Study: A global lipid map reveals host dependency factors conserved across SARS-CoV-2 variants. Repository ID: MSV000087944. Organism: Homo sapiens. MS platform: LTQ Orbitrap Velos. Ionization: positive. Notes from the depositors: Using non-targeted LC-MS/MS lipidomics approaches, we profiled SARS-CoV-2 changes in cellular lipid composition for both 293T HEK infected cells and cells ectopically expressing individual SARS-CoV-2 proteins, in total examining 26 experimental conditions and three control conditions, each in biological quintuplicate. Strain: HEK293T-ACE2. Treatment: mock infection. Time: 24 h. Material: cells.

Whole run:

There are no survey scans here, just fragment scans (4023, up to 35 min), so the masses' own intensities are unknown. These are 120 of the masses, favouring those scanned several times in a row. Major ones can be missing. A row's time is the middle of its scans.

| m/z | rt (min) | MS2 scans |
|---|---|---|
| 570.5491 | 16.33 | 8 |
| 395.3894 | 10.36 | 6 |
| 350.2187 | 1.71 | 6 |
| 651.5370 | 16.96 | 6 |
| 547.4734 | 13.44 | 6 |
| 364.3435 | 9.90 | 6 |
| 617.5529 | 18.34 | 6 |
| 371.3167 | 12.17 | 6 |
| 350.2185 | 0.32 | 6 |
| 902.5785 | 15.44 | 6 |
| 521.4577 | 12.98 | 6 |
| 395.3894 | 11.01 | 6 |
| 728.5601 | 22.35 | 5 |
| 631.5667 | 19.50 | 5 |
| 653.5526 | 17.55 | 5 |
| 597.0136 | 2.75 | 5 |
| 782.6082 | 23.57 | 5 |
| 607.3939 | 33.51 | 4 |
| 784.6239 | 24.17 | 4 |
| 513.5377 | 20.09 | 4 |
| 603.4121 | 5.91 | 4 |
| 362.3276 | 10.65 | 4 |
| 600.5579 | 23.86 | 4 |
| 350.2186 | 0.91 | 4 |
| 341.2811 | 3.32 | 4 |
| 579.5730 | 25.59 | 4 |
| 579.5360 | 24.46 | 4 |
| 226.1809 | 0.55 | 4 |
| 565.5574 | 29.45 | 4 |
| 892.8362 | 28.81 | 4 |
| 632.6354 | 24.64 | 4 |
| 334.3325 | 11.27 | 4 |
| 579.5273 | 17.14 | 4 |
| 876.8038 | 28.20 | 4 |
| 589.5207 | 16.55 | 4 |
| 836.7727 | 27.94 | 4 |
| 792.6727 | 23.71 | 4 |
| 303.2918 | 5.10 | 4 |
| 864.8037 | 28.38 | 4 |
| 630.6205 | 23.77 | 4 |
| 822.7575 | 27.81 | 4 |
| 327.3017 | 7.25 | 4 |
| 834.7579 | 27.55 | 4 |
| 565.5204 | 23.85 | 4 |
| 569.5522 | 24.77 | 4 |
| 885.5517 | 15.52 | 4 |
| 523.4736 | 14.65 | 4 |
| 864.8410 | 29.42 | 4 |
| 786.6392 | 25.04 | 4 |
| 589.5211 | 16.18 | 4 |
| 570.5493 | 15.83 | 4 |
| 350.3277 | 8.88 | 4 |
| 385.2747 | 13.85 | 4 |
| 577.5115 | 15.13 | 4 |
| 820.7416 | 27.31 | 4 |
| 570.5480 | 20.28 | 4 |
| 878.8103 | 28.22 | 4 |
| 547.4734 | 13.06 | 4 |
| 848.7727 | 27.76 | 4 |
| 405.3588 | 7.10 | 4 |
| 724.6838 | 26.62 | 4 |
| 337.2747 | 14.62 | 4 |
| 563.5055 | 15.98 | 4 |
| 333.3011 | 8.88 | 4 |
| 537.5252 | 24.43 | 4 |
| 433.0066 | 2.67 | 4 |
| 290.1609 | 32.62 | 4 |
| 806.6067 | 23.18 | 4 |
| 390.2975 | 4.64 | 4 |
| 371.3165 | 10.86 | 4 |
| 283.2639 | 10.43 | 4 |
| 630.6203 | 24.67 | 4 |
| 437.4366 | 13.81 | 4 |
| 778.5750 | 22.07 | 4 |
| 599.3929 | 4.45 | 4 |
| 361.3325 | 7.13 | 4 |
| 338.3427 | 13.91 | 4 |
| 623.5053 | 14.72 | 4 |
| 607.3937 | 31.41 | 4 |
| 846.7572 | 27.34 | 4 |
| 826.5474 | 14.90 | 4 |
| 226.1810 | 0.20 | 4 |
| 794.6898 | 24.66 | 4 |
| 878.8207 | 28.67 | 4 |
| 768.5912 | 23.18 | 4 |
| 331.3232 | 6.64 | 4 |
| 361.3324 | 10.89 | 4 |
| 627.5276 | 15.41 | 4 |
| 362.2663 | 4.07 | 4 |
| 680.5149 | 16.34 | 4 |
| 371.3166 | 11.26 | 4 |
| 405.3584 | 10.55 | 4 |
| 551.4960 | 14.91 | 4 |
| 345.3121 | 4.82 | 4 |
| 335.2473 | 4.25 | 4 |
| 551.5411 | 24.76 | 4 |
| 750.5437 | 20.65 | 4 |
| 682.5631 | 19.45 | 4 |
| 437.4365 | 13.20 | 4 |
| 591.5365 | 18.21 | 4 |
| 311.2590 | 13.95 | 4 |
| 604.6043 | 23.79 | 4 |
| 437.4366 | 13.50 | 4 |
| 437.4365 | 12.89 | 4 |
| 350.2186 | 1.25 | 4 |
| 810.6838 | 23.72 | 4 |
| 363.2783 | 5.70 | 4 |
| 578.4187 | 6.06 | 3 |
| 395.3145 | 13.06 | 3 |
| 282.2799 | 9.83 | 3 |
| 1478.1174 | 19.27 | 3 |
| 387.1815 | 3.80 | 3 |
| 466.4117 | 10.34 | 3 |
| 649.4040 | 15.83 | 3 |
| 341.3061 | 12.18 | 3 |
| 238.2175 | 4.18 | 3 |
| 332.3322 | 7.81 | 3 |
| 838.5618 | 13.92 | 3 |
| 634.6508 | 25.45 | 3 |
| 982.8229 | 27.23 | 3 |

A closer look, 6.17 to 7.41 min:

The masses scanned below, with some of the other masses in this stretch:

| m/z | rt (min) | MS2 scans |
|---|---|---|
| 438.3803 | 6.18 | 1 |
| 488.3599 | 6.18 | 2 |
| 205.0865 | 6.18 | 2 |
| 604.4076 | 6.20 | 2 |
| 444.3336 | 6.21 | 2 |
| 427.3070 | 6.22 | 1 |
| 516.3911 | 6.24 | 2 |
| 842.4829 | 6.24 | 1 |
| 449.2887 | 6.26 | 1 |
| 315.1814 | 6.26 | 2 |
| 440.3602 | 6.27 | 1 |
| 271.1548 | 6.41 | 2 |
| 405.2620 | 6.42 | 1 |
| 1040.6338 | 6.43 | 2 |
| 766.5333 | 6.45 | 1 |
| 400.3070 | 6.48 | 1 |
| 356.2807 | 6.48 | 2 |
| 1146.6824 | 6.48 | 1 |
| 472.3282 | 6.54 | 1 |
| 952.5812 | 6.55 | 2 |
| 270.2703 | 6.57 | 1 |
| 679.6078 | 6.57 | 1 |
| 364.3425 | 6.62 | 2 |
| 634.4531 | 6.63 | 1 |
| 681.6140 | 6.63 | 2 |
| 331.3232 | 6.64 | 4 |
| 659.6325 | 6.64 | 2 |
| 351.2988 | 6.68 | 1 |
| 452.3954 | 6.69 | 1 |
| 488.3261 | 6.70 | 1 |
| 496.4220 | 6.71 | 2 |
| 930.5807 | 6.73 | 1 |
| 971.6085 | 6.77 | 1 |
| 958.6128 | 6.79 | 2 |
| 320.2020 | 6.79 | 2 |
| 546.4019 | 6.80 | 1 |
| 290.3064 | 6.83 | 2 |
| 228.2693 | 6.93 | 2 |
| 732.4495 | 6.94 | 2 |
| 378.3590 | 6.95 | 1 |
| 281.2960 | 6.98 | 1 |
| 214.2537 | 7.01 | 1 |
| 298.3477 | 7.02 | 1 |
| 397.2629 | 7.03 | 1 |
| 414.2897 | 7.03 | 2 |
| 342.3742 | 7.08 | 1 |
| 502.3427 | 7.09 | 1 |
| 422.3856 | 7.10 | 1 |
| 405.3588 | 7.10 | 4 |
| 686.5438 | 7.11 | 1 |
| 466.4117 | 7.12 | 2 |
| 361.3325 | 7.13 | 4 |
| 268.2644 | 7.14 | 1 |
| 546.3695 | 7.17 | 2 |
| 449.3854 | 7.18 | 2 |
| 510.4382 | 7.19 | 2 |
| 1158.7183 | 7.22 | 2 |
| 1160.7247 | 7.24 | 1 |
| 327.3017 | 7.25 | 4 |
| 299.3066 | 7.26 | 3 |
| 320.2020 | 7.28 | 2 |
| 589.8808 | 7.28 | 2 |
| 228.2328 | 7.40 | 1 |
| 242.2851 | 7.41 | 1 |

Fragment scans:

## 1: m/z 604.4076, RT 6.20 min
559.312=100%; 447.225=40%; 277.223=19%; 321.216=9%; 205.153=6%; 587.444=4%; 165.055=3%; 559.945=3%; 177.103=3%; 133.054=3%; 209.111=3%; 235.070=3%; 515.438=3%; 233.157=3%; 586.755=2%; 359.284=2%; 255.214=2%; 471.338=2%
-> Ion formula probably C31H58NO10+. A better scan would help confirm this. Much of the strong signal is not assigned to this ion.

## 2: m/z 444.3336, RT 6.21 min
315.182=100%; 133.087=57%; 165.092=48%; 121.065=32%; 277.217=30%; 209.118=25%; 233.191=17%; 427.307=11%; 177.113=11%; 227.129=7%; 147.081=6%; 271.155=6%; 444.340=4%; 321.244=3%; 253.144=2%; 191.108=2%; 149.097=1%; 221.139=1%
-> Mass differences fit NH3 to 427.307. [M+NH4]+ of C24H42O6, probably CC(C)(C)CC(C)(C)c1ccc(OCCOCCOCCOCCOCCO)cc1. (p = 0.71).
Candidates for C24H42O6 [M+NH4]+, with the chance of each:
  CC(C)(C)CC(C)(C)c1ccc(OCCOCCOCCOCCOCCO)cc1, p=0.71
  CCCCCC(C)(C)c1ccc(OCCOCCOCCOCCOCCO)cc1, p=0.04
  other, p=0.25

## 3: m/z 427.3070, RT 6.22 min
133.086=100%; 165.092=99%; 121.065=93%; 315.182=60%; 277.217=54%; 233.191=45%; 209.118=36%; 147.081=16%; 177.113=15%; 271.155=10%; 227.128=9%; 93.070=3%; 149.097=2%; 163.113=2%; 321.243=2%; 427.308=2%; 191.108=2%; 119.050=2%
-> Comes out with scan 2, and together they fit one molecule, C24H42O6, as [M+NH4]+ there and [M+H]+ here. [M+H]+ of C24H42O6; best candidate, uncertain: CC(C)(C)CC(C)(C)c1ccc(OCCOCCOCCOCCOCCO)cc1. (p = 0.69). Class: Benzene and substituted derivatives.
Candidates for C24H42O6 [M+H]+, with the chance of each:
  CC(C)(C)CC(C)(C)c1ccc(OCCOCCOCCOCCOCCO)cc1, p=0.69
  CCCCCC(C)(C)c1ccc(OCCOCCOCCOCCOCCO)cc1, p=0.04
  other, p=0.27

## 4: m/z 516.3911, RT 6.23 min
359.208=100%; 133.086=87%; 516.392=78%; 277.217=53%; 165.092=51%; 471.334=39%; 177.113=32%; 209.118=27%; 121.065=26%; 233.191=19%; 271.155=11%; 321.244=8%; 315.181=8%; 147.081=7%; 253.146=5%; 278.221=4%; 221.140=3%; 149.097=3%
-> C28H54NO7+; most likely C28H50O7 as [M+NH4]+. No structure assigned. (p = 0.90)

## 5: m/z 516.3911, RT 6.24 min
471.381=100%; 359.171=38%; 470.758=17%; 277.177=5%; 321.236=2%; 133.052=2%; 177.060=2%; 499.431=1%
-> The ion is C28H54NO7+. A better scan would help confirm this. Much of the strong signal is not assigned to this ion.

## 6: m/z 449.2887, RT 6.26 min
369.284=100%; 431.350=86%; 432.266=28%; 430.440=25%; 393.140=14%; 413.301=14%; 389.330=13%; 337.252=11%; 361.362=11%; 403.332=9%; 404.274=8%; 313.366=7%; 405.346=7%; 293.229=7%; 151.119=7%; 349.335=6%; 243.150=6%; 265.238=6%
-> Elutes with scan 2, and the two masses fit one molecule, C24H42O6, as [M+NH4]+ there and [M+Na]+ here. The ion is then C24H42NaO6+.

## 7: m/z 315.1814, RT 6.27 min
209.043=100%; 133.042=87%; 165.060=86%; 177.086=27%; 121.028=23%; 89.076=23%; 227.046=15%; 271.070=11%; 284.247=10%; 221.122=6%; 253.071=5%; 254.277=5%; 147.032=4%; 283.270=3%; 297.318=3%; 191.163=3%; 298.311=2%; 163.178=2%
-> The ion is C16H27O6+. A better scan would help confirm this. Much of the strong signal is not assigned to this ion.

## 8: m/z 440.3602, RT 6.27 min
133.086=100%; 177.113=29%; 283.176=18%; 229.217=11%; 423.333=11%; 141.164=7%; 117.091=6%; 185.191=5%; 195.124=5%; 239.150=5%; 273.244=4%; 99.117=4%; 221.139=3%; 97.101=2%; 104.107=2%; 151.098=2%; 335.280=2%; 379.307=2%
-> C22H50NO7+; most likely C22H46O7 as [M+NH4]+. No structure assigned. (p = 1.00). Class: Organooxygen compounds.
Candidates for C22H46O7 [M+NH4]+, with the chance of each:
  CCCCCCCCCCOCCOCCOCCOCCOCCOCCO, p=0.48
  CC(C)CCCCCCCOCCOCCOCCOCCOCCOCCO, p=0.05
  other, p=0.47

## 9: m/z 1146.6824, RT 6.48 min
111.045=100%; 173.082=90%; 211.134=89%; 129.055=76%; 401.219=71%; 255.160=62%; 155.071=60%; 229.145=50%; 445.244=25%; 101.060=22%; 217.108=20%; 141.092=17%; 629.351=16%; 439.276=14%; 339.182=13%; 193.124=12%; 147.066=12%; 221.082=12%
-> By mass alone: 141.092 C8H13O2+.

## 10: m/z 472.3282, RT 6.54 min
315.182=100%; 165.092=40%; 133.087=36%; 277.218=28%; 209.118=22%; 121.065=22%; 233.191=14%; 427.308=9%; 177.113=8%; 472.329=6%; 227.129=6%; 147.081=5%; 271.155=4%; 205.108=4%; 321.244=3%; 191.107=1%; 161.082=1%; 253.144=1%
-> C25H46NO7+; most likely C25H42O7 as [M+NH4]+. No structure assigned. (p = 0.90). Class: Benzene and substituted derivatives.
Candidates for C25H42O7 [M+NH4]+, with the chance of each:
  CC(C)(C)CC(C)(C)c1ccc(OCCOCCOCCOCCOCCOC=O)cc1 (in silico), p=0.19
  CCCCCCCCOCCOCCOCCOCCOCCOc1ccc(C=O)cc1, p=0.03
  other, p=0.78

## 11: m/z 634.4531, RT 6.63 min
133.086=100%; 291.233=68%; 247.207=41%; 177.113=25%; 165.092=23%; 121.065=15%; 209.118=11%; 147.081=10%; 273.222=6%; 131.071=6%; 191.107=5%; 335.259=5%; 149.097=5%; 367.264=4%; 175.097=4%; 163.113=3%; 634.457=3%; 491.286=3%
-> [M+NH4]+ of C33H60O10: Nonoxynol-9, CCCCCCCCCc1ccc(OCCOCCOCCOCCOCCOCCOCCOCCOCCO)cc1, or an isomer much like it. (p = 1.00).
Candidates for C33H60O10 [M+NH4]+, with the chance of each:
  Nonoxynol-9, CCCCCCCCCc1ccc(OCCOCCOCCOCCOCCOCCOCCOCCOCCO)cc1, p=0.38
  CCC(C)CC(C)(CC)c1ccc(OCCOCCOCCOCCOCCOCCOCCOCCOCCO)cc1, p=0.06
  CCC(C)CCC(CC)c1ccc(OCCOCCOCCOCCOCCOCCOCCOCCOCCO)cc1, p=0.05
  CCCCCCC(C)(C)c1ccc(OCCOCCOCCOCCOCCOCCOCCOCCOCCO)cc1, p=0.04
  other, p=0.47

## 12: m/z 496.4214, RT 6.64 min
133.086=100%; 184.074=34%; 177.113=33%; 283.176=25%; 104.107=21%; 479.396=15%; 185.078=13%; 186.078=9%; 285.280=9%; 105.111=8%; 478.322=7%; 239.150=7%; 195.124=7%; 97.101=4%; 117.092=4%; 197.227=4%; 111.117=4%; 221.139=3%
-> Mass differences fit NH3 to 479.396. By mass alone: 104.107 C5H14NO+. Often a marker: 104.107 (choline); isomers are possible.

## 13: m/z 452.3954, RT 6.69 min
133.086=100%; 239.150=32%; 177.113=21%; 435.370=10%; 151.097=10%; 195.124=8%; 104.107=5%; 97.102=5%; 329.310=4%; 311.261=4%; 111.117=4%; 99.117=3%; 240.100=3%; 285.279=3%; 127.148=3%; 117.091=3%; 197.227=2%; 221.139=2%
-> Mass differences fit NH3 to 435.370. [M+NH4]+ of C24H50O6; a weak lead is CCCCCCCCCCCCCCOCCOCCOCCOCCOCCO or something close to it. (p = 0.52). Class: Organooxygen compounds.
Candidates for C24H50O6 [M+NH4]+, with the chance of each:
  CCCCCCCCCCCCCCOCCOCCOCCOCCOCCO, p=0.43
  other, p=0.57

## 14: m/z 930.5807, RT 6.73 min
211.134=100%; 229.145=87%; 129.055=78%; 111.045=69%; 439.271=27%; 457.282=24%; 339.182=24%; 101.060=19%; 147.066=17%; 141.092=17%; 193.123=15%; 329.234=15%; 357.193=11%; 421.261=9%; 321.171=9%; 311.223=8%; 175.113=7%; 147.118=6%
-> C48H84NO16+; most likely C48H80O16 as [M+NH4]+. No structure assigned. (p = 0.75)

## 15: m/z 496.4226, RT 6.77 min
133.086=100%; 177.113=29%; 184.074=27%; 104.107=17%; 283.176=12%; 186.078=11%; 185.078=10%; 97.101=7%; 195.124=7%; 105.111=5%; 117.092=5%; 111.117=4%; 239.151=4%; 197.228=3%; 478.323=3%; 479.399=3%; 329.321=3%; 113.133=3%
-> C26H58NO7+; most likely C26H54O7 as [M+NH4]+. No structure assigned. (p = 0.91). Class: Organooxygen compounds.
Candidates for C26H54O7 [M+NH4]+, with the chance of each:
  3,6,9,12,15,18-Hexaoxadotriacontan-1-ol, CCCCCCCCCCCCCCOCCOCCOCCOCCOCCOCCO, p=0.24
  CCCCCCCCCCCCC(C)OCCOCCOCCOCCOCCOCCO (in silico), p=0.07
  other, p=0.69

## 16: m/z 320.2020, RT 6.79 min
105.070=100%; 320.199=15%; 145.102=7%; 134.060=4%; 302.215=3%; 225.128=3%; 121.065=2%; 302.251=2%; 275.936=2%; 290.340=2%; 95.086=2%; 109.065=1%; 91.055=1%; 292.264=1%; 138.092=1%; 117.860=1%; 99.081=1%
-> The ion is C22H26NO+. (p = 1.00)

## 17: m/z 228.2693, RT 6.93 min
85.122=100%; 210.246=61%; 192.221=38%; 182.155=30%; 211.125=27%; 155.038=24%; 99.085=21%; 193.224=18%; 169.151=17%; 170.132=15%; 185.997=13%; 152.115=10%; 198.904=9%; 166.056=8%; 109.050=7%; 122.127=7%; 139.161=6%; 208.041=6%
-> Ion formula probably C15H34N+. Much of the strong signal is not assigned to this ion.

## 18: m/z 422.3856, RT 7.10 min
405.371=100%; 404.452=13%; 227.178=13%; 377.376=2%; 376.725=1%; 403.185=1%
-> Ion formula probably C23H52NO5+. A better scan would help confirm this. Much of the strong signal is not assigned to this ion.

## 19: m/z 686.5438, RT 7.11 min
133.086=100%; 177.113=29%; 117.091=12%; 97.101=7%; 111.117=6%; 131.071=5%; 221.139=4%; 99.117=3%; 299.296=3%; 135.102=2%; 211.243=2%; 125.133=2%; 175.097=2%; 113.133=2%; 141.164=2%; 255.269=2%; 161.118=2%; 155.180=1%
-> [M+NH4]+ of C35H72O11; a weak lead is CCCCCCCCCCCCCCCOCCOCCOCCOCCOCCOCCOCCOCCOCCOCCO or something close to it. (p = 0.52). Class: Organooxygen compounds.
Candidates for C35H72O11 [M+NH4]+, with the chance of each:
  CCCCCCCCCCCCCCCOCCOCCOCCOCCOCCOCCOCCOCCOCCOCCO, p=0.32
  other, p=0.68

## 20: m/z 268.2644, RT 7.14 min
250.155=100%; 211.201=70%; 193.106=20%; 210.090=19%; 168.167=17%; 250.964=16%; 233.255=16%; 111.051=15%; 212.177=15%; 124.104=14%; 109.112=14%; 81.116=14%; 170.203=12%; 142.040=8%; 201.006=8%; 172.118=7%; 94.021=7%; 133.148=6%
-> Ion formula probably C17H34NO+. A better scan would help confirm this. Much of the strong signal is not assigned to this ion.

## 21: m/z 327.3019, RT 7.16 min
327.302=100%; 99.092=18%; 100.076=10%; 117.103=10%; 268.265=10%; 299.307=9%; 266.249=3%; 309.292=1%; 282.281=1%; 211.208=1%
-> C19H39N2O2+; most likely C19H38N2O2 as [M+H]+. No structure assigned. (p = 0.95).
Candidates for C19H38N2O2 [M+H]+, with the chance of each:
  CCCCCCCCCCCCCC(=O)NCCCCNC=O (in silico), p=0.07
  CCCCCCCCCCCCCC(=O)NCCCNC(C)=O (in silico), p=0.03
  CCCCCCCCCCCCCC(=O)NCCCN(C)C=O (in silico), p=0.03
  other, p=0.87

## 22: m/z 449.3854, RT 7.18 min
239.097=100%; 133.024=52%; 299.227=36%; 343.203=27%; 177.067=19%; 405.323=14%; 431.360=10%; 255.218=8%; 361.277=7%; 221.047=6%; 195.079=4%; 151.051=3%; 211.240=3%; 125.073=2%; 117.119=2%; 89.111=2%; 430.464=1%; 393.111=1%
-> The ion is C25H53O6+. A better scan would help confirm this. Much of the strong signal is not assigned to this ion.

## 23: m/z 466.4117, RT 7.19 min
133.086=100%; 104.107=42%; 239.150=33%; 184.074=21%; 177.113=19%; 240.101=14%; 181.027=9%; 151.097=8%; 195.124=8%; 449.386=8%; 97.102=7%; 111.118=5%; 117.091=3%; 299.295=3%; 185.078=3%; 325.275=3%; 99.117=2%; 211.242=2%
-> The ion is C25H56NO6+. (p = 0.98) Class: Organooxygen compounds.

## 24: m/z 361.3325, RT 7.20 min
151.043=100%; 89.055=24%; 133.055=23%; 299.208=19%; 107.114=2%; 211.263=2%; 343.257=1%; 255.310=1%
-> The ion is C21H45O4+. A better scan would help confirm this. Much of the strong signal is not assigned to this ion.

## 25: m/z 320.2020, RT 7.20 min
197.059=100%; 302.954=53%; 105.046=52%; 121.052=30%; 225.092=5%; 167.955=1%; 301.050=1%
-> Ion formula probably C22H26NO+. A better scan would help confirm this. Much of the strong signal is not assigned to this ion.

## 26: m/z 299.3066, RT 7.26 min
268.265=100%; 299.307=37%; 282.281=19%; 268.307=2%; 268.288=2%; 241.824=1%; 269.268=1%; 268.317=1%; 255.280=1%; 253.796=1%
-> Mass differences fit NH3 to 282.281, CH5N to 268.265. [M+H]+ of C18H38N2O; a weak lead is N-[3-(methylamino)propyl]tetradecanamide, CCCCCCCCCCCCCC(=O)NCCCNC or something close to it. (p = 0.52).
Candidates for C18H38N2O [M+H]+, with the chance of each:
  N-[3-(methylamino)propyl]tetradecanamide, CCCCCCCCCCCCCC(=O)NCCCNC, p=0.42
  other, p=0.58

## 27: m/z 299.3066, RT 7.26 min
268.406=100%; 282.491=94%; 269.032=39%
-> The ion is C18H39N2O+. A better scan would help confirm this. Much of the strong signal is not assigned to this ion.

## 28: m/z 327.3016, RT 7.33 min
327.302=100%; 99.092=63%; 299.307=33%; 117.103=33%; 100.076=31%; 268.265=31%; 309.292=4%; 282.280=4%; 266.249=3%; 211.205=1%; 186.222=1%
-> C19H39N2O2+; most likely C19H38N2O2 as [M+H]+. No structure assigned. (p = 0.95).
Candidates for C19H38N2O2 [M+H]+, with the chance of each:
  CCCCCCCCCCCCCC(=O)NCCCCNC=O (in silico), p=0.07
  CCCCCCCCCCCCCC(=O)NCCCNC(C)=O (in silico), p=0.03
  CCCCCCCCCCCCCC(=O)NCCCN(C)C=O (in silico), p=0.03
  other, p=0.87

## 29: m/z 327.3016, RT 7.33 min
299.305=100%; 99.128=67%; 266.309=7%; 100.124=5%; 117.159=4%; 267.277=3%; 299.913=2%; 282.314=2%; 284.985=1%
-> Ion formula probably C19H39N2O2+. (p = 0.86)

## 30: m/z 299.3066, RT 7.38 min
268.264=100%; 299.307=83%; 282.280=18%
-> C18H39N2O+; most likely C18H38N2O as [M+H]+. No structure assigned. (p = 1.00).
Candidates for C18H38N2O [M+H]+, with the chance of each:
  N-[3-(methylamino)propyl]tetradecanamide, CCCCCCCCCCCCCC(=O)NCCCNC, p=0.44
  other, p=0.56

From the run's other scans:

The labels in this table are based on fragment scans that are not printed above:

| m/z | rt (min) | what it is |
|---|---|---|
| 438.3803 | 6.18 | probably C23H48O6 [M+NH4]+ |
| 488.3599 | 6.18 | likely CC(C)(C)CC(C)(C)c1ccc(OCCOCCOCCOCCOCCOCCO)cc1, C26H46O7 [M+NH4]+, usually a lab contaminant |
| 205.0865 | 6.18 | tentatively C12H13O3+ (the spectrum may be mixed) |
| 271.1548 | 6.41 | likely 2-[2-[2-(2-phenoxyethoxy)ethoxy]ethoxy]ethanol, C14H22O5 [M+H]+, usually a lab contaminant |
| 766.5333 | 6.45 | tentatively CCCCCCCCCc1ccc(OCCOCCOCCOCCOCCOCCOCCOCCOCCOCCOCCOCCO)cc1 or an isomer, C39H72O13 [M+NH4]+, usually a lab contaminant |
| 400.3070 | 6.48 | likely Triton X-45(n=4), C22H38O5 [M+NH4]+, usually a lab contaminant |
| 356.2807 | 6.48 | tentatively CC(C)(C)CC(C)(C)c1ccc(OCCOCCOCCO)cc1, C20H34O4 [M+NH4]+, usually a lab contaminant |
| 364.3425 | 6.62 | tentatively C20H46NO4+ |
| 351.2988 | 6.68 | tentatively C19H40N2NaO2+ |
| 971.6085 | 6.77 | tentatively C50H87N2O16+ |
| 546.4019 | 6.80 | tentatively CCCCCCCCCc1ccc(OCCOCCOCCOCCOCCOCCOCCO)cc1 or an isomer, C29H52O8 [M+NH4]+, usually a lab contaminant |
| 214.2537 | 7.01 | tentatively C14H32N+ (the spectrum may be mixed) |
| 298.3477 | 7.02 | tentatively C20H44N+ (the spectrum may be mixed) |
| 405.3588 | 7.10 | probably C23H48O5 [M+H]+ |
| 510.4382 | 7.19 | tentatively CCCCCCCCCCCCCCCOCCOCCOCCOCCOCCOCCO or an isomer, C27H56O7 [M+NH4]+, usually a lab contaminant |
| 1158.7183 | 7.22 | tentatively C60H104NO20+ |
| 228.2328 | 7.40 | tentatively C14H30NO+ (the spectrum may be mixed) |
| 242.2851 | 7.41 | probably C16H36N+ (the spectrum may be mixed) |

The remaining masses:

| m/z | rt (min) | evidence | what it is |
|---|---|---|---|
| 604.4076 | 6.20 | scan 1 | tentatively C31H58NO10+ (the spectrum may be mixed) |
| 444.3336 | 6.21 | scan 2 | likely CC(C)(C)CC(C)(C)c1ccc(OCCOCCOCCOCCOCCO)cc1, C24H42O6 [M+NH4]+, usually a lab contaminant |
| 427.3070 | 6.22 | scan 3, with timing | probably [M+H]+ of the molecule that gives 444.3336 (likely CC(C)(C)CC(C)(C)c1ccc(OCCOCCOCCOCCOCCO)cc1), usually a lab contaminant |
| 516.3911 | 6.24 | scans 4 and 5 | probably C28H50O7 [M+NH4]+ |
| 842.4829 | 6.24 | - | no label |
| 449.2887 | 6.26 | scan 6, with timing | probably [M+Na]+ of the molecule that gives 444.3336 (likely CC(C)(C)CC(C)(C)c1ccc(OCCOCCOCCOCCOCCO)cc1), usually a lab contaminant |
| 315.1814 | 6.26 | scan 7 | probably C16H27O6+ (the spectrum may be mixed) |
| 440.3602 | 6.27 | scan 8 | probably C22H46O7 [M+NH4]+ |
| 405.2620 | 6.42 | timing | probably [M+Na]+ of the molecule that gives 400.3070 (likely Triton X-45(n=4)), usually a lab contaminant |
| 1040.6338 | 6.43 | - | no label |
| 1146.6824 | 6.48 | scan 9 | no label |
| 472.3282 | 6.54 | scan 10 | probably C25H42O7 [M+NH4]+ |
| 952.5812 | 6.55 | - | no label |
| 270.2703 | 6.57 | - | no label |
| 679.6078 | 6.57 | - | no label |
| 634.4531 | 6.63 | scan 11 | Nonoxynol-9 or an isomer, C33H60O10 [M+NH4]+, usually a lab contaminant |
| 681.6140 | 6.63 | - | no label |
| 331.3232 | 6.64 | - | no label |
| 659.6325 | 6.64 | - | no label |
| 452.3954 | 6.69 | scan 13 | tentatively CCCCCCCCCCCCCCOCCOCCOCCOCCOCCO or an isomer, C24H50O6 [M+NH4]+, usually a lab contaminant |
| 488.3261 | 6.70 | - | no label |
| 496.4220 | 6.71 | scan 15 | probably C26H54O7 [M+NH4]+ |
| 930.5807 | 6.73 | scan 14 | probably C48H80O16 [M+NH4]+ |
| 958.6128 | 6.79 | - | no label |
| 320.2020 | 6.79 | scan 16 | C22H26NO+ |
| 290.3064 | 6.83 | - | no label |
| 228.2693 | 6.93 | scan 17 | tentatively C15H34N+ (the spectrum may be mixed) |
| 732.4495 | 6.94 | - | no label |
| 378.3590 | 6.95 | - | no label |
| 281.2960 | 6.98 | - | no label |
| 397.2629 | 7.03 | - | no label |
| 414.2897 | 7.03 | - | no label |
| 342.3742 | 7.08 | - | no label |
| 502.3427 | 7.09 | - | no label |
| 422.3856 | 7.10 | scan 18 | tentatively C23H52NO5+ (the spectrum may be mixed) |
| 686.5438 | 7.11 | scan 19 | tentatively CCCCCCCCCCCCCCCOCCOCCOCCOCCOCCOCCOCCOCCOCCOCCO or an isomer, C35H72O11 [M+NH4]+, usually a lab contaminant |
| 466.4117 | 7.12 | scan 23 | C25H56NO6+ |
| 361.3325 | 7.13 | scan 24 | probably C21H45O4+ (the spectrum may be mixed) |
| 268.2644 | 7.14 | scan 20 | tentatively C17H34NO+ (the spectrum may be mixed) |
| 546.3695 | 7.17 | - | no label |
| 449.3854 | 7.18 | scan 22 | probably C25H53O6+ (the spectrum may be mixed) |
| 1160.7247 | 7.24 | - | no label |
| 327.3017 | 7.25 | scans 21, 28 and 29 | probably C19H38N2O2 [M+H]+ |
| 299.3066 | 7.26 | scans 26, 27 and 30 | tentatively N-[3-(methylamino)propyl]tetradecanamide or an isomer, C18H38N2O [M+H]+, usually a lab contaminant |
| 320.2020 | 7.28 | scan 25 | tentatively C22H26NO+ (the spectrum may be mixed) |
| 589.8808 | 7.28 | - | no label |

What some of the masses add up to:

- At 6.21 min, 3 masses probably come from one molecule, likely CC(C)(C)CC(C)(C)c1ccc(OCCOCCOCCOCCOCCO)cc1 (C24H42O6), usually a lab contaminant: 444.3336 [M+NH4]+, 427.3070 [M+H]+ and 449.2887 [M+Na]+.
- At 6.48 min, 2 masses probably come from one molecule, likely Triton X-45(n=4) (C22H38O5), usually a lab contaminant: 400.3070 [M+NH4]+ and 405.2620 [M+Na]+.